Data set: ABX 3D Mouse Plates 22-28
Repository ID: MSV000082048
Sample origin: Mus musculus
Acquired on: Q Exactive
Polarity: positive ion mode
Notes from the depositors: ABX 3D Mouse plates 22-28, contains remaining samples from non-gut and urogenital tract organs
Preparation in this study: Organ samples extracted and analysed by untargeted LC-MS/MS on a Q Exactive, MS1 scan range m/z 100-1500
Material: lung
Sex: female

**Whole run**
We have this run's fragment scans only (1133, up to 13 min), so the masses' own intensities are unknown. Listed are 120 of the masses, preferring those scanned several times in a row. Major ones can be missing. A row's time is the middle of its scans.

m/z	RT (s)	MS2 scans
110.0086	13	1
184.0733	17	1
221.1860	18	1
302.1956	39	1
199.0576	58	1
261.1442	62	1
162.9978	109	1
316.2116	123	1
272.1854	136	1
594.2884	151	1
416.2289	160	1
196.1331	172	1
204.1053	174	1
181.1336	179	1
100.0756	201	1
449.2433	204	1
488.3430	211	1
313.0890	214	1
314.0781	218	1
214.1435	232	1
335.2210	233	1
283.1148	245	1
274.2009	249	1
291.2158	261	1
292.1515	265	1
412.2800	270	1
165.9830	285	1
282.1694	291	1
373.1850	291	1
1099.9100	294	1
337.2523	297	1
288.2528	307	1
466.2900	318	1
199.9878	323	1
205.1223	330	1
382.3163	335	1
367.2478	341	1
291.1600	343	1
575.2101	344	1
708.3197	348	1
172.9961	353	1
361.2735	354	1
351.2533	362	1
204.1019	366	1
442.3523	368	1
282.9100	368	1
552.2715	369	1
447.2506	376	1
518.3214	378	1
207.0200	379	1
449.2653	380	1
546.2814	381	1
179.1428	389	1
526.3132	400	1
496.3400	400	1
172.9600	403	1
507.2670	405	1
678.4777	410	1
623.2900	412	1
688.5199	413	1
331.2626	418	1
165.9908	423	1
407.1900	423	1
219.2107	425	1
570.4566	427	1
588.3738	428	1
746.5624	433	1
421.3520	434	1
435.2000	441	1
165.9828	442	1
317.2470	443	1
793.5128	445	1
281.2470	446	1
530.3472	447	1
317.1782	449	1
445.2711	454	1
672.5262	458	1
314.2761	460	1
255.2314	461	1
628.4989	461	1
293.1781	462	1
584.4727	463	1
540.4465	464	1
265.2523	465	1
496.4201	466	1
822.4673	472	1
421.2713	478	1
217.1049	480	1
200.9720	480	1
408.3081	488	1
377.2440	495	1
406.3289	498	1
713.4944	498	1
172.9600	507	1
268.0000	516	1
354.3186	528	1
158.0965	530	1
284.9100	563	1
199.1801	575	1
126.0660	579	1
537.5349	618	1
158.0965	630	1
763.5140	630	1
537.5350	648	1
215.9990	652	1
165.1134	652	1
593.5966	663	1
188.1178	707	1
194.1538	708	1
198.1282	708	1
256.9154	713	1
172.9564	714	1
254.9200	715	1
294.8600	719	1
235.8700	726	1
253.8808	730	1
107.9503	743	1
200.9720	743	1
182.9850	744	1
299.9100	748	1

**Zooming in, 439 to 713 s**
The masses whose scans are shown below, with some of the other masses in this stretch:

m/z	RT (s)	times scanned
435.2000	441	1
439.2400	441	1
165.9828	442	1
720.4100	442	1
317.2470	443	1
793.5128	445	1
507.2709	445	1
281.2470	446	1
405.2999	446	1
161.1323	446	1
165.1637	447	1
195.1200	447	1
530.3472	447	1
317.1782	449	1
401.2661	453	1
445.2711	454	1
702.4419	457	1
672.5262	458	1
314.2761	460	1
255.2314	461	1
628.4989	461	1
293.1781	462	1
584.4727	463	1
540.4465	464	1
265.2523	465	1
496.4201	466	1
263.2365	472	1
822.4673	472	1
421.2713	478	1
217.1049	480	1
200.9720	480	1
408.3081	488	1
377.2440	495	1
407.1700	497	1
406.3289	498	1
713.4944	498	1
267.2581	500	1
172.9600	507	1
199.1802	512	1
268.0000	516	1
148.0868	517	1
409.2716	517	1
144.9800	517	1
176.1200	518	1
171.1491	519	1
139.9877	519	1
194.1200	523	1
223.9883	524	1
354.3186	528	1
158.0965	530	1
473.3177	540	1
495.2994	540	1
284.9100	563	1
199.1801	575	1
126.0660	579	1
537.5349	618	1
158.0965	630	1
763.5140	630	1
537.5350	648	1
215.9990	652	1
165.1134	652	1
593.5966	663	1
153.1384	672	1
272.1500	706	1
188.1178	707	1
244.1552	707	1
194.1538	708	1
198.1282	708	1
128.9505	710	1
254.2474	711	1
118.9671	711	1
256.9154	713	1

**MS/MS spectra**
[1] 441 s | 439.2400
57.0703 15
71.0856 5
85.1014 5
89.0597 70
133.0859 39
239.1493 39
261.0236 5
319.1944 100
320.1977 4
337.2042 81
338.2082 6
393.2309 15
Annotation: Low-mass fragments fit 133.0859 C6H13O3+, 89.0597 C4H9O2+, 85.1014 C6H13+, 57.0703 C4H9+. Possible markers: 133.0859 (polyethylene glycol unit), 89.0597 (polyethylene glycol unit). No formula scored well. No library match.

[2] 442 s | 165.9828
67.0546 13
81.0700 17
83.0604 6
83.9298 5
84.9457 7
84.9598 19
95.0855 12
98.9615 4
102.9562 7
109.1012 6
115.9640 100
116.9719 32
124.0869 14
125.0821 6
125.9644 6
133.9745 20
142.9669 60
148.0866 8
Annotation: Likely inorganic or metal-containing ion.

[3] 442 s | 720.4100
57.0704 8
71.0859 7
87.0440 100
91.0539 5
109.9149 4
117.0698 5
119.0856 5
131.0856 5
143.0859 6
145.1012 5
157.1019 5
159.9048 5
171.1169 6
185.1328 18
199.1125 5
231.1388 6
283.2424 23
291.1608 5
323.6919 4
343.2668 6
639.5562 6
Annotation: Low-mass fragments fit 171.1169 C13H15+, 145.1012 C11H13+, 143.0859 C11H11+, 117.0698 C9H9+, 91.0539 C7H7+, 87.0440 C4H7O2+, 71.0859 C5H11+, 57.0704 C4H9+. Ranked ion formulas (unconfirmed): C42H58NO9+ 0.34. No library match.

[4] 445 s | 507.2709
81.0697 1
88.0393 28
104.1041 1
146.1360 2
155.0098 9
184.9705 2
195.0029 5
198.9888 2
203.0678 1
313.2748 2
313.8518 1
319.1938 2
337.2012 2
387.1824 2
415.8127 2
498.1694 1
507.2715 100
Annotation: The ion is C29H40NaO6+. This ion alone may not settle the call.

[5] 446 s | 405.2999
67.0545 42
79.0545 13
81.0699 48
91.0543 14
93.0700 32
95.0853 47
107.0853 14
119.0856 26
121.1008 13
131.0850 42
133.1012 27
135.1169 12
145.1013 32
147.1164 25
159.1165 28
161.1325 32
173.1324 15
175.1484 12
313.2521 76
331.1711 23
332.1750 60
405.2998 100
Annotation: C25H41O4+; most likely C25H40O4 as [M+H]+. No structure assigned. Class: Glycerolipids.
Peaks:
- 405.2998 = C25H41O4+ precursor
- 313.2521 = C22H33O+
- 175.1484 = C13H19+
- 173.1324 = C13H17+
- 161.1325 = C12H17+
- 159.1165 = C12H15+
- 147.1164 = C11H15+
- 145.1013 = C11H13+
- 135.1169 = C10H15+
- 133.1012 = C10H13+
- 131.0850 = C10H11+
- 121.1008 = C9H13+
- 119.0856 = C9H11+
- 107.0853 = C8H11+
- 95.0853 = C7H11+
- 93.0700 = C7H9+
- 91.0543 = C7H7+
- 81.0699 = C6H9+
- 79.0545 = C6H7+
- 67.0545 = C5H7+

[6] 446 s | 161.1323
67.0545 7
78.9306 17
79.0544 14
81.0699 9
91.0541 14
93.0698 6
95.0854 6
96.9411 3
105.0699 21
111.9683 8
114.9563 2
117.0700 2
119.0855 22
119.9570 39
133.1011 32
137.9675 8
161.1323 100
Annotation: The ion is C12H17+.
Ranked candidates for C12H18O [M+H-H2O]+:
- CC1(C)C2CC=C(C3(O)CC3)C1C2: 0.10
- 2-ethenyl-6-ethylidenebicyclo[2.2.2]octan-2-ol, C=CC1(O)CC2CCC1C(=CC)C2: 0.08
- not listed: 0.82
Peaks:
- 161.1323 = C12H17+ precursor
- 133.1011 = C10H13+
- 119.0855 = C9H11+
- 117.0700 = C9H9+
- 105.0699 = C8H9+
- 95.0854 = C7H11+
- 93.0698 = C7H9+
- 91.0541 = C7H7+
- 81.0699 = C6H9+
- 79.0544 = C6H7+
- 67.0545 = C5H7+

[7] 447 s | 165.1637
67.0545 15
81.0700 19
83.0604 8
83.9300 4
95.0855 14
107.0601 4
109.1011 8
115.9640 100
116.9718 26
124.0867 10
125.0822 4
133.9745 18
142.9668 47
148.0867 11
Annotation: The ion is C12H21+. This scan alone may not settle the call. Some main peaks are unassigned, so the spectrum may be mixed.

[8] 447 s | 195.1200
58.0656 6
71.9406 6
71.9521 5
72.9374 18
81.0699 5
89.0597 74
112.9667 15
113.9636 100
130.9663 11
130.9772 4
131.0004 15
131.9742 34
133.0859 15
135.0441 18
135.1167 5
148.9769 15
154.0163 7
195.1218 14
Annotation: No formula scored well. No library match.

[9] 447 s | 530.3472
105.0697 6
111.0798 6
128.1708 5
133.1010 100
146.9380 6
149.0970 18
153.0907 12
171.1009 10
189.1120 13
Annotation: C31H48NO6+; most likely C31H44O6 as [M+NH4]+. No structure assigned.
Peaks:
- 189.1120 = C9H17O4+
- 171.1009 = C9H15O3+
- 153.0907 = C9H13O2+
- 149.0970 = C10H13O+
- 133.1010 = C10H13+
- 111.0798 = C7H11O+
- 105.0697 = C8H9+

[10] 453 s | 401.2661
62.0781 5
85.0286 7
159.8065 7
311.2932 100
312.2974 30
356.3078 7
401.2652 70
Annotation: Ion formula probably C23H38NaO4+. This ion alone may not settle the call. Some main peaks are unassigned, so the spectrum may be mixed.

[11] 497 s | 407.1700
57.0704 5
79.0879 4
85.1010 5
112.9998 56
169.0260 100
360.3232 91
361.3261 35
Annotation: Low-mass fragments fit 85.1010 C6H13+, 57.0704 C4H9+. No formula scored well. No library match.

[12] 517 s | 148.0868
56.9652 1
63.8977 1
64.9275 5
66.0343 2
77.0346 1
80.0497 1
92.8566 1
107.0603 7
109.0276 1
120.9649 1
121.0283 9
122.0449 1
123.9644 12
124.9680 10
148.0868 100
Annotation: Ion formula probably C8H10N3+.

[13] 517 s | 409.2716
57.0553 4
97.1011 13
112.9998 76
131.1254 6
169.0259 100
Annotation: C20H42O6P+; most likely C20H41O6P as [M+H]+. No structure assigned. This scan alone may not settle the call.
Ranked candidates for C20H41O6P [M+H]+:
- CCCCCCCCCCCCCCCC1OCC(COP(=O)(O)OC)O1 (in silico): 0.15
- not listed: 0.85
Peaks:
- 169.0259 = C4H10O5P+
- 112.9998 = CH6O4P+
- 97.1011 = C7H13+

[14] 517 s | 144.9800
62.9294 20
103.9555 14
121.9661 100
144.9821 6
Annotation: Likely inorganic or metal-containing ion. This scan alone may not settle the call.

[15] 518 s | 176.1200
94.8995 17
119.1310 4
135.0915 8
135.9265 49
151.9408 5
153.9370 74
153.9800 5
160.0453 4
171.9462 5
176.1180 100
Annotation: Likely inorganic or metal-containing ion.

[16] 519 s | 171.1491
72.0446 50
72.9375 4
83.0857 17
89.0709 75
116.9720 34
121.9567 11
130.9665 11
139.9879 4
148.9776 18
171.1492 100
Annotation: [M+H]+ of C9H18N2O; best candidate, uncertain: 3-Cyclohexyl-1,1-dimethylurea, CN(C)C(=O)NC1CCCCC1.
Ranked candidates for C9H18N2O [M+H]+:
- 3-Cyclohexyl-1,1-dimethylurea, CN(C)C(=O)NC1CCCCC1: 0.57
- not listed: 0.43
Peaks:
- 171.1492 = C9H19N2O+ precursor
- 89.0709 = C3H9N2O+
- 83.0857 = C6H11+
- 72.0446 = C3H6NO+

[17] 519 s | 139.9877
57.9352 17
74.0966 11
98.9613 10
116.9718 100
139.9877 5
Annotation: Likely inorganic or metal-containing ion. This scan alone may not settle the call.

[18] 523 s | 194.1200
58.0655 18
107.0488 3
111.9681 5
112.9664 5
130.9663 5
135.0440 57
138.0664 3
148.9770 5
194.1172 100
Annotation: Low-mass fragments fit 58.0655 C3H8N+. No formula scored well. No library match.

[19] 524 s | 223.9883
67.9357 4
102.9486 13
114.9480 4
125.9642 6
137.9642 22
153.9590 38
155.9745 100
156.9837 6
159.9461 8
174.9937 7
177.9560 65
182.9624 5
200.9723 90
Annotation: Likely inorganic or metal-containing ion.

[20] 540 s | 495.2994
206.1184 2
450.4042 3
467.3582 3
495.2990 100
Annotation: The ion is C29H45NaO3P+. This ion alone may not settle the call.

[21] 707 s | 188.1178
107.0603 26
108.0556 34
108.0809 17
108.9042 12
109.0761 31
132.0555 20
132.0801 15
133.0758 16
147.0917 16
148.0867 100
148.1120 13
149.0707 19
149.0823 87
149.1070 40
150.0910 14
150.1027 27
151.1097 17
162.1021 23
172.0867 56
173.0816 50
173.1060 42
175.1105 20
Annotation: Ion formula probably C11H14N3+.
Peaks:
- 175.1105 = C10H13N3+•
- 172.0867 = C10H10N3+
- 162.1021 = C9H12N3+
- 150.1027 = C8H12N3+
- 149.1070 = C9H13N2+
- 148.1120 = C10H14N+
- 148.0867 = C8H10N3+
- 147.0917 = C9H11N2+
- 133.0758 = C8H9N2+
- 132.0801 = C9H10N+
- 132.0555 = C7H6N3+
- 109.0761 = C6H9N2+
- 108.0809 = C7H10N+
- 108.0556 = C5H6N3+
- 107.0603 = C6H7N2+

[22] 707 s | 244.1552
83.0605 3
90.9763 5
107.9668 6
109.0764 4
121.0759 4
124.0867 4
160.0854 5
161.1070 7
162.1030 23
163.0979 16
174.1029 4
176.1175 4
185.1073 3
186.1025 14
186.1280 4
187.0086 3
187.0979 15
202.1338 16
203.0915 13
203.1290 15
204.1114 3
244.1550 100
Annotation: Ion formula probably C13H18N5+. This ion alone may not settle the call.
Peaks:
- 244.1550 = C13H18N5+ precursor
- 203.1290 = C11H15N4+
- 202.1338 = C12H16N3+
- 187.0979 = C10H11N4+
- 186.1025 = C11H12N3+
- 185.1073 = C12H13N2+
- 176.1175 = C10H14N3+
- 174.1029 = C10H12N3+
- 163.0979 = C8H11N4+
- 162.1030 = C9H12N3+
- 161.1070 = C10H13N2+
- 124.0867 = C6H10N3+
- 121.0759 = C7H9N2+
- 109.0764 = C6H9N2+
- 83.0605 = C4H7N2+

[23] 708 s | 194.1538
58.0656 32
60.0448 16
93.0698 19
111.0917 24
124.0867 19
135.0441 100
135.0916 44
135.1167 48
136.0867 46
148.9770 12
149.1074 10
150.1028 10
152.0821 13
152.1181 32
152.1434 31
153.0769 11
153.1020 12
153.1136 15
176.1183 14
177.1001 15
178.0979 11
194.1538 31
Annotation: Ion formula probably C12H20NO+.

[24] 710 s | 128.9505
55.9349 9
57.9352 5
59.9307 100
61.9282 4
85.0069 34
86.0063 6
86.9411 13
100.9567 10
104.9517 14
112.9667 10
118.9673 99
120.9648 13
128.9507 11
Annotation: Likely inorganic or metal-containing ion.

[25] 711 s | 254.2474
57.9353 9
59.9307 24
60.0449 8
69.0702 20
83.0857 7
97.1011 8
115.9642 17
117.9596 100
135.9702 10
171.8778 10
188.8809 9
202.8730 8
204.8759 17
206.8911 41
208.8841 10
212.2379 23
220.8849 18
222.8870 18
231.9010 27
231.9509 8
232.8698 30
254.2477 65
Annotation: Ion formula probably C16H32NO+. Some main peaks are unassigned, so the spectrum may be mixed.

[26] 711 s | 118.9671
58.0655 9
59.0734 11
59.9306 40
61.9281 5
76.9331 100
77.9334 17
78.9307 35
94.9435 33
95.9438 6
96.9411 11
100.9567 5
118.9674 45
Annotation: Likely inorganic or metal-containing ion.

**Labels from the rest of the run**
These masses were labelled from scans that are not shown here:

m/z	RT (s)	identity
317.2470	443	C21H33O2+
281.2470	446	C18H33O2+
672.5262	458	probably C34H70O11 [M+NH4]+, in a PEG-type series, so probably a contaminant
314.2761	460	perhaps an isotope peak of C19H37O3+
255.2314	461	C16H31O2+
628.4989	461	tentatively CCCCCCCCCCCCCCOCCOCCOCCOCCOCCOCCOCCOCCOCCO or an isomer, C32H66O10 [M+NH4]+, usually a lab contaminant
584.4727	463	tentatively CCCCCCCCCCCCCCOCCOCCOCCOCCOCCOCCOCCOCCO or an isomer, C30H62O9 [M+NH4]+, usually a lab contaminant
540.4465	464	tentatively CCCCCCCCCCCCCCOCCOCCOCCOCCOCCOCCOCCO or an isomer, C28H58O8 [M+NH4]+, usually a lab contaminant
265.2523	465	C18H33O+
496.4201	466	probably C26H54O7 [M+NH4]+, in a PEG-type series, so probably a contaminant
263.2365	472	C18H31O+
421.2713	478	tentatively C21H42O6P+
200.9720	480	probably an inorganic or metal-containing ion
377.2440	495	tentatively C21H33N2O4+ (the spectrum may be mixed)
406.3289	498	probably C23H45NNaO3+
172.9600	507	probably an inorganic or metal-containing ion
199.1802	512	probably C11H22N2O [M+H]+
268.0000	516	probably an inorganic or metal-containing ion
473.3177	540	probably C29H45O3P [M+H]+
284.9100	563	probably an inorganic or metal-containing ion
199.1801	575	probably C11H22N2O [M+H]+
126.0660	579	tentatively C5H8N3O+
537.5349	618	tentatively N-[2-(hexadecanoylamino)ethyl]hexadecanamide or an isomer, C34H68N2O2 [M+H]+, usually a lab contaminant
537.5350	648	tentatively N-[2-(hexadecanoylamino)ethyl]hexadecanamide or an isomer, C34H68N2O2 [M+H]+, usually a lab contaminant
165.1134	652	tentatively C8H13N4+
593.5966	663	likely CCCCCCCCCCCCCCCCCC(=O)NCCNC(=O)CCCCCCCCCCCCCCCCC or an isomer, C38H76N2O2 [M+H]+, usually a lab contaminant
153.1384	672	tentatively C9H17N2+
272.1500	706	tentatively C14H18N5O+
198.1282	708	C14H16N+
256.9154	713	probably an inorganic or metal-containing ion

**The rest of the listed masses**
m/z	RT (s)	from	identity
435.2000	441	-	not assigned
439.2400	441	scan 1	not assigned
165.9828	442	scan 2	probably an inorganic or metal-containing ion
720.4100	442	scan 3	not assigned
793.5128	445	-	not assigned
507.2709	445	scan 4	probably C29H40NaO6+
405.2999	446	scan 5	probably C25H40O4 [M+H]+
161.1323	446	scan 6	C12H17+
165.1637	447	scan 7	probably C12H21+ (the spectrum may be mixed)
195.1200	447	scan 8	not assigned
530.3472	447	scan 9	probably C31H44O6 [M+NH4]+
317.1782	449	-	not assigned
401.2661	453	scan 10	tentatively C23H38NaO4+ (the spectrum may be mixed)
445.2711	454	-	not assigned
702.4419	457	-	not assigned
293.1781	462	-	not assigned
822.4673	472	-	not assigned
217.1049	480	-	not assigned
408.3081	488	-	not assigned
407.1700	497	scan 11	not assigned
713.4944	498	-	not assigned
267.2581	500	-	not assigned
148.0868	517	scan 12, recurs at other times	tentatively C8H10N3+ (perhaps background, or a peak's tail)
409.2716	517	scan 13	probably C20H41O6P [M+H]+
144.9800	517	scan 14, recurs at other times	probably an inorganic or metal-containing ion (perhaps background, or a peak's tail)
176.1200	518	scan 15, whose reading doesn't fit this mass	not assigned
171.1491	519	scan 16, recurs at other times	tentatively 3-Cyclohexyl-1,1-dimethylurea, C9H18N2O [M+H]+ (perhaps background, or a peak's tail)
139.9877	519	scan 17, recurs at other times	probably an inorganic or metal-containing ion (perhaps background, or a peak's tail)
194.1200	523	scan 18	not assigned
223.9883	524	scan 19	probably an inorganic or metal-containing ion
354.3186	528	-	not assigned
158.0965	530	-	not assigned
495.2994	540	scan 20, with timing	probably [M+Na]+ of the molecule that gives 473.3177 (C29H45O3P)
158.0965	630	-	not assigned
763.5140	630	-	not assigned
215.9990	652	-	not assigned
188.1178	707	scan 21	tentatively C11H14N3+
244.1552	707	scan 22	tentatively C13H18N5+
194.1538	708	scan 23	tentatively C12H20NO+
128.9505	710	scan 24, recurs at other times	probably an inorganic or metal-containing ion (perhaps background, or a peak's tail)
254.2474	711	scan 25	tentatively C16H32NO+ (the spectrum may be mixed)
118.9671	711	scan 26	probably an inorganic or metal-containing ion

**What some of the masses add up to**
- At 540 s, 2 masses probably come from one molecule, C29H45O3P: 473.3177 [M+H]+ and 495.2994 [M+Na]+.